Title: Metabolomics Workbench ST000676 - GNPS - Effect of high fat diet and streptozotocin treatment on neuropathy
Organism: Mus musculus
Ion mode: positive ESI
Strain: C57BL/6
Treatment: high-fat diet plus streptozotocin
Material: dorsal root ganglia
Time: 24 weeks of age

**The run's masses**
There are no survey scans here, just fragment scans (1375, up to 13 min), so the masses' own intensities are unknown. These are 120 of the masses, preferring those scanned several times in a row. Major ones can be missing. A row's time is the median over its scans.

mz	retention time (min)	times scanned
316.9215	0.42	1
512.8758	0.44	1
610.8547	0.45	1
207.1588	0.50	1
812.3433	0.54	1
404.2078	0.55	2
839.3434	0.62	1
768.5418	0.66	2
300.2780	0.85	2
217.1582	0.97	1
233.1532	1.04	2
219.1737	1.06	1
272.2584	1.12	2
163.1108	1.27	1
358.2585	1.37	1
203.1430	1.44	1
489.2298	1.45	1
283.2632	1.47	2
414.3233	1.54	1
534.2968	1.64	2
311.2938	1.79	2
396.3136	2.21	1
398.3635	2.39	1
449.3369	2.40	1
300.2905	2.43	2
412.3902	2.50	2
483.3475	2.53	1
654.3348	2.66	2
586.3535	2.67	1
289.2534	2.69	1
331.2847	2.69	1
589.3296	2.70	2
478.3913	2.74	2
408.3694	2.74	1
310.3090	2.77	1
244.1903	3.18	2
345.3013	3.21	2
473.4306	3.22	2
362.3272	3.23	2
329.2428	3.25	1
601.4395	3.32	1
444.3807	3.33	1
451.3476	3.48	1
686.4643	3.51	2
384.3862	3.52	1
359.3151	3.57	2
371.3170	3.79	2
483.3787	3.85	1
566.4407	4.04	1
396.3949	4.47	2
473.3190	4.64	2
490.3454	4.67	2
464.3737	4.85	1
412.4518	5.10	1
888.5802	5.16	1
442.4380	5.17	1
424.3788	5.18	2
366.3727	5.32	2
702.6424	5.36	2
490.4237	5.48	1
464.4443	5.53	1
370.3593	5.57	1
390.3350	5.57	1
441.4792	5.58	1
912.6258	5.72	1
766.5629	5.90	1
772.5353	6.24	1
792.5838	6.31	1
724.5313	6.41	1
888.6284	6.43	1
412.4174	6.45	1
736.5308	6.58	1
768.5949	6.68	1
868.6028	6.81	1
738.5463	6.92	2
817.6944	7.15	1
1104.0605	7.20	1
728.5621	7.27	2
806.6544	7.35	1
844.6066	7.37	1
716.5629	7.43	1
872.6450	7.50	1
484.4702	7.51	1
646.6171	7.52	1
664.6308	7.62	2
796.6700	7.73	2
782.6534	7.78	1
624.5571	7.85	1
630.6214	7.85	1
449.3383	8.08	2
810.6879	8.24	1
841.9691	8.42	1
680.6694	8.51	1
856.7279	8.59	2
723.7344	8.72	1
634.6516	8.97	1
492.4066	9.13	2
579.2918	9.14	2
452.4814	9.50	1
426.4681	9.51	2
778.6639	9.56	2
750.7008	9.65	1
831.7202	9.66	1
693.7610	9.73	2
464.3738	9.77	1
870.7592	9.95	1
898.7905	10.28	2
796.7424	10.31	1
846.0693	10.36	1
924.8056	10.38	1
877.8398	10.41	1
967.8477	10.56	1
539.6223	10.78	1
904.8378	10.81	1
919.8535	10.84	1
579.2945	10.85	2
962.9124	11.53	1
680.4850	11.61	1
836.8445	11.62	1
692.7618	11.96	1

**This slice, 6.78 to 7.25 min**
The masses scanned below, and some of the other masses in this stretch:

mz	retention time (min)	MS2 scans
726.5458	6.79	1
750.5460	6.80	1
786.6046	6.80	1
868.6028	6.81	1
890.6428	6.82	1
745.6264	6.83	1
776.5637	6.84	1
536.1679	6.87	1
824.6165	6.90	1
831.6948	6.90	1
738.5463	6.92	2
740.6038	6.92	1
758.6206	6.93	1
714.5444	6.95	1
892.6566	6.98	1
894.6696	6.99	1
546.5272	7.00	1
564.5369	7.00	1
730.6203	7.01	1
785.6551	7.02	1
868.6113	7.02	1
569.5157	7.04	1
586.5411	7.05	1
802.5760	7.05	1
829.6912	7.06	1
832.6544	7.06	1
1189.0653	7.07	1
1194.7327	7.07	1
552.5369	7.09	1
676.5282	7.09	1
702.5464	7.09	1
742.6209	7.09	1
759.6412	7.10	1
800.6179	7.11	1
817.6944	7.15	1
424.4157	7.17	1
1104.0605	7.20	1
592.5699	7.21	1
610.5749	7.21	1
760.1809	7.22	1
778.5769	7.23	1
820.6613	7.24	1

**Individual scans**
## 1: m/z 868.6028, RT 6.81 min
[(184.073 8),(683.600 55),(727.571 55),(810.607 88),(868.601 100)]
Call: Ion formula probably C48H87NO10P+. A better scan would help confirm this.

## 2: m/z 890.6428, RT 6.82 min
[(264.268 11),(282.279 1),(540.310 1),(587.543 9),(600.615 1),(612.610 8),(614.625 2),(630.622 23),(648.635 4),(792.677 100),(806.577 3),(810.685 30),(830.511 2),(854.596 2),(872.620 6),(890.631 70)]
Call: A weak lead: SHexCer 42:2;O2, C48H91NO11S, [M+H]+. Estimated probability 0.64.
Peak formulas, by exact mass:
- m/z 264.268 C18H34N+
- m/z 630.622 C42H80NO2+
- m/z 792.677 C48H90NO7+ loss of H2O4S
- m/z 810.685 C48H92NO8+ loss of SO3
- m/z 890.631 C48H92NO11S+ precursor

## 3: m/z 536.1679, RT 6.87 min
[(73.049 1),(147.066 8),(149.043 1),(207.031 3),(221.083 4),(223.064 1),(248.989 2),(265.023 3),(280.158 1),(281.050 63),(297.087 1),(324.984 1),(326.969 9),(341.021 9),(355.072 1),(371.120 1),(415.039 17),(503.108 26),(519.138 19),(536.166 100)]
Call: Reads as siloxane background ion. Estimated probability 0.95.

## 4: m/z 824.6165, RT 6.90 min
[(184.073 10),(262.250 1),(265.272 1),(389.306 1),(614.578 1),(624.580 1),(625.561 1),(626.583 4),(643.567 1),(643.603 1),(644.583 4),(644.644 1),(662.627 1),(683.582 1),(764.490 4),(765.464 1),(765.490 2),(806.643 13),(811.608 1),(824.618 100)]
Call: Ion formula probably C47H87NO8P+. A better scan would help confirm this.

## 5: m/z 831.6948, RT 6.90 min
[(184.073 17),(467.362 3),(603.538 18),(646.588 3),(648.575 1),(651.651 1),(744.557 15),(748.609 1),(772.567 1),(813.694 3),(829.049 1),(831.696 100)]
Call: Ion formula probably C47H96N2O7P+. Estimated probability 0.63.
Peak formulas, by exact mass:
- m/z 184.073 C5H15NO4P+
- m/z 467.362 C23H52N2O5P+
- m/z 646.588 C38H81NO4P+
- m/z 831.696 C47H96N2O7P+ precursor

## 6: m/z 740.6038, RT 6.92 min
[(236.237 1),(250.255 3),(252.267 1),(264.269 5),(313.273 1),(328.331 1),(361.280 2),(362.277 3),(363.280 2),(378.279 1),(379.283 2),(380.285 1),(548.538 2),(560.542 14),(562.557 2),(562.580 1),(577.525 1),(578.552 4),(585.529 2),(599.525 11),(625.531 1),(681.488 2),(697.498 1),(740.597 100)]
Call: [M+H]+ of HexCer 37:2;O2, C43H81NO8 (rule-based lipid annotation).
Peak formulas, by exact mass:
- m/z 236.237 C16H30N+
- m/z 250.255 C17H32N+
- m/z 252.267 C17H34N+
- m/z 264.269 C18H34N+
- m/z 313.273 C19H37O3+
- m/z 378.279 C26H36NO+
- m/z 379.283 C23H39O4+
- m/z 548.538 C36H70NO2+
- m/z 560.542 C37H70NO2+
- m/z 562.557 C37H72NO2+
- m/z 578.552 C37H72NO3+
- m/z 599.525 C36H71O6+
- m/z 740.597 C43H82NO8+ precursor

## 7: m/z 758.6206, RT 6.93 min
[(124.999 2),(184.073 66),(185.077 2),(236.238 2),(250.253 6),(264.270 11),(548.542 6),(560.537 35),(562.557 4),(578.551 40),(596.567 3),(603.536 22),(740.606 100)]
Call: Neutral losses: H2O to 740.606, C6H12O6 to 578.551. Formula: undetermined. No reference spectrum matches.

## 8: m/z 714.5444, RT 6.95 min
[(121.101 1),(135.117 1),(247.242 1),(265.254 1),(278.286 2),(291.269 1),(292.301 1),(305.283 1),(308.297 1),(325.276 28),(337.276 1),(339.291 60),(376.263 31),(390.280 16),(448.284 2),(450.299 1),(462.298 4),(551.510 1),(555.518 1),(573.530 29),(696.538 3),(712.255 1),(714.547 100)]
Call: Ion formula probably C40H77NO7P+.
Peak formulas, by exact mass:
- m/z 339.291 C21H39O3+
- m/z 462.298 C23H45NO6P+
- m/z 696.538 C40H75NO6P+ loss of H2O
- m/z 714.547 C40H77NO7P+ precursor

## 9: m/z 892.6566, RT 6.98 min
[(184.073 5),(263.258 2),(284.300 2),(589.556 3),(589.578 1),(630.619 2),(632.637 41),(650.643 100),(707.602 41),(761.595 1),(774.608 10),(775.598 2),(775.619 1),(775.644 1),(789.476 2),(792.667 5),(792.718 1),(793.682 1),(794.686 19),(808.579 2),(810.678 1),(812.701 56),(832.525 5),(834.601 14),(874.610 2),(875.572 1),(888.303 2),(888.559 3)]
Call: A weak lead: SHexCer 42:1;O2, C48H93NO11S, [M+H]+. Estimated probability 0.59.
Peak formulas, by exact mass:
- m/z 632.637 C42H82NO2+
- m/z 650.643 C42H84NO3+
- m/z 792.667 C48H90NO7+
- m/z 794.686 C48H92NO7+ loss of H2O4S
- m/z 812.701 C48H94NO8+ loss of SO3

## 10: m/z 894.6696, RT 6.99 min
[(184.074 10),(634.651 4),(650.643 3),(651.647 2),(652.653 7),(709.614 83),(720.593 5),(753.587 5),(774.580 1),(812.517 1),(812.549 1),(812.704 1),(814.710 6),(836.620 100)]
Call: Ion formula probably C48H94NO11S+. What was isolated is the M+2 isotope of that ion.

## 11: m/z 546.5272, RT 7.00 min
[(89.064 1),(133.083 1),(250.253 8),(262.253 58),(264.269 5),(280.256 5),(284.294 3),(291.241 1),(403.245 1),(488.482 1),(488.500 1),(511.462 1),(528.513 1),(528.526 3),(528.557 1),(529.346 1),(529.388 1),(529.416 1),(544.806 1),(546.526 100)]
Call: C36H68NO2+; most likely C36H69NO3 as [M+H-H2O]+. No structure assigned. Estimated probability 0.96. Likely class: Fatty Acyls.
Peak formulas, by exact mass:
- m/z 250.253 C17H32N+
- m/z 262.253 C18H32N+
- m/z 264.269 C18H34N+
- m/z 284.294 C18H38NO+
- m/z 546.526 C36H68NO2+ precursor

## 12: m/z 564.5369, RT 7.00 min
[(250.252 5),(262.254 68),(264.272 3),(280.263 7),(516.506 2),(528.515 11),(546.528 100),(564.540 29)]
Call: Comes out with scan 11, and together they fit one molecule, C36H69NO3, as [M+H-H2O]+ there and [M+H]+ here. A weak lead: Cer 36:2;O2, C36H69NO3, [M+H]+. Estimated probability 0.58.
Peak formulas, by exact mass:
- m/z 250.252 C17H32N+
- m/z 262.254 C18H32N+
- m/z 280.263 C18H34NO+
- m/z 528.515 C36H66NO+ loss of 2 H2O
- m/z 546.528 C36H68NO2+ loss of H2O
- m/z 564.540 C36H70NO3+ precursor

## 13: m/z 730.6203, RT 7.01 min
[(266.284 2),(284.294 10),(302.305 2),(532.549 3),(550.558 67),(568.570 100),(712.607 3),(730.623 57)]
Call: Probably HexCer 36:0;O2, C42H83NO8, as [M+H]+. Estimated probability 0.81.
Peak formulas, by exact mass:
- m/z 284.294 C18H38NO+
- m/z 550.558 C36H72NO2+
- m/z 568.570 C36H74NO3+
- m/z 730.623 C42H84NO8+ precursor

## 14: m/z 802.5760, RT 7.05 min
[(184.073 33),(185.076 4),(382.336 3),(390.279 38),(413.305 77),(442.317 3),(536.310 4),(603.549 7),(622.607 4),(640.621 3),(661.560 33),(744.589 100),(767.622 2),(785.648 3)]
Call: The ion is C47H81NO7P+. Estimated probability 0.98. Likely class: Glycerophospholipids.
Peak formulas, by exact mass:
- m/z 184.073 C5H15NO4P+
- m/z 661.560 C45H73O3+

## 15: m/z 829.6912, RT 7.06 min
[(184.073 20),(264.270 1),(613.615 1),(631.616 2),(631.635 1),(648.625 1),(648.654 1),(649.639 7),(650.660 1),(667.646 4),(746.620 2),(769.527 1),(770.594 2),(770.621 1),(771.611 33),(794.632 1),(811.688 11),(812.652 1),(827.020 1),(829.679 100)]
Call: C47H94N2O7P+; most likely C47H93N2O7P as [M+H]+. No structure assigned. Estimated probability 0.73.
Peak formulas, by exact mass:
- m/z 184.073 C5H15NO4P+
- m/z 746.620 C46H85NO4P+
- m/z 829.679 C47H94N2O7P+ precursor

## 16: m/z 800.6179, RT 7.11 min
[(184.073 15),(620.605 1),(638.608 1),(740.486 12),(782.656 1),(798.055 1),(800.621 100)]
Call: The ion is C45H87NO8P+. Estimated probability 0.97. Likely class: Glycerophospholipids.
Peak formulas, by exact mass:
- m/z 184.073 C5H15NO4P+
- m/z 638.608 C40H80NO4+
- m/z 800.621 C45H87NO8P+ precursor

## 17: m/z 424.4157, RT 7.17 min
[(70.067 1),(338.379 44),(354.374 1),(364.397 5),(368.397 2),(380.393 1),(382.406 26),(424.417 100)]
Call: Ion formula probably C27H54NO2+. Estimated probability 0.76.
Peak formulas, by exact mass:
- m/z 338.379 C23H48N+ loss of C4H6O2
- m/z 382.406 C25H52NO+ loss of C2H2O
- m/z 424.417 C27H54NO2+ precursor

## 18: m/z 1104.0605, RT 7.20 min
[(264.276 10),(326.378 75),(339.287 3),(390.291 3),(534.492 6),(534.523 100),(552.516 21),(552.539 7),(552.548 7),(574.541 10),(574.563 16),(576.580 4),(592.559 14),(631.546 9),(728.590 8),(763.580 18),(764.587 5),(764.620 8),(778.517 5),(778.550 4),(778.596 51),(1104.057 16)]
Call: Ion formula probably C70H139N2O6+. A better scan would help confirm this.

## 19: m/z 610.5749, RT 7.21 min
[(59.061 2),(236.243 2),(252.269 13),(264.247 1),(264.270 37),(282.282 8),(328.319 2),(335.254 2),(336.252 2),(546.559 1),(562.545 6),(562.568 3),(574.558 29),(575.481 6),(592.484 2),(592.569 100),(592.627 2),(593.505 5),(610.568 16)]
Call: Candidate ion formulas, none certain: C38H76NO4+ 0.39. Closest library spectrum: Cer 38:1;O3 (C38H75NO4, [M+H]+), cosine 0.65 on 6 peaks; too weak to name it.

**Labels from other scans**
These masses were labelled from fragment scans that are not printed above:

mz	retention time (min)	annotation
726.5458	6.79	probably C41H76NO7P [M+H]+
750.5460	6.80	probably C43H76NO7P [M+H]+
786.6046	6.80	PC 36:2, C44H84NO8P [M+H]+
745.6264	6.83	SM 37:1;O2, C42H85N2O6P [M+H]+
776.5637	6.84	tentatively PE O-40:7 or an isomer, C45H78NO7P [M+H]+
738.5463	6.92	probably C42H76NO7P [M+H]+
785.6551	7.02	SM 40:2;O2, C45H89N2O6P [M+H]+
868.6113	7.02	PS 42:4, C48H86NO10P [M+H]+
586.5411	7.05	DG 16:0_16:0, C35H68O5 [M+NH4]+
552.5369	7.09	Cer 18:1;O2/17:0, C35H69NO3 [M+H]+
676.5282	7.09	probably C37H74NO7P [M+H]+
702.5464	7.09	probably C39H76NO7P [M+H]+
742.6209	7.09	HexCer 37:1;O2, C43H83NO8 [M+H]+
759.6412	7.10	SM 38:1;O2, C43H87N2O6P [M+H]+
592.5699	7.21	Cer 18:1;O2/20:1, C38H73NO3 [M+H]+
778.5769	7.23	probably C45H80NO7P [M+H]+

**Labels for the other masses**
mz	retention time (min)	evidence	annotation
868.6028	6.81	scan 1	tentatively C48H87NO10P+
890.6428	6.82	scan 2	tentatively SHexCer 42:2;O2, C48H91NO11S [M+H]+
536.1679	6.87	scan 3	probably a siloxane background ion
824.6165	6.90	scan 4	tentatively C47H87NO8P+
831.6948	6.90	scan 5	tentatively C47H96N2O7P+
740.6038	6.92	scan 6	HexCer 37:2;O2, C43H81NO8 [M+H]+
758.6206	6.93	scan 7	no label
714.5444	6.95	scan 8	tentatively C40H77NO7P+
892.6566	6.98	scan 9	tentatively SHexCer 42:1;O2, C48H93NO11S [M+H]+
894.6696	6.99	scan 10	perhaps an isotope peak of C48H94NO11S+
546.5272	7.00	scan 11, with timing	probably [M+H-H2O]+ of the molecule that gives 564.5369 (tentatively Cer 36:2;O2)
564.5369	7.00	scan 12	tentatively Cer 36:2;O2, C36H69NO3 [M+H]+
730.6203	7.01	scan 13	likely HexCer 36:0;O2, C42H83NO8 [M+H]+
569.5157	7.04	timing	probably [M+H]+ of the molecule that gives 586.5411 (DG 16:0_16:0)
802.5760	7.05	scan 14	C47H81NO7P+
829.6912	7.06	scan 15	probably C47H93N2O7P [M+H]+
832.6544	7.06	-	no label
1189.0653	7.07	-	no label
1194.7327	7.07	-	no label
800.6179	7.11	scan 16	C45H87NO8P+
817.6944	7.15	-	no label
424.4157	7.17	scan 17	tentatively C27H54NO2+
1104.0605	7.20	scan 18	tentatively C70H139N2O6+
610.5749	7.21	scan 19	no label
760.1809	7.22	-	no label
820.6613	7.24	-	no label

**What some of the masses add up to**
- At 7.00 min, 2 masses probably come from one molecule, tentatively Cer 36:2;O2 (C36H69NO3): 564.5369 [M+H]+ and 546.5272 [M+H-H2O]+.
- At 7.05 min, 2 masses probably come from one molecule, DG 16:0_16:0 (C35H68O5): 586.5411 [M+NH4]+ and 569.5157 [M+H]+.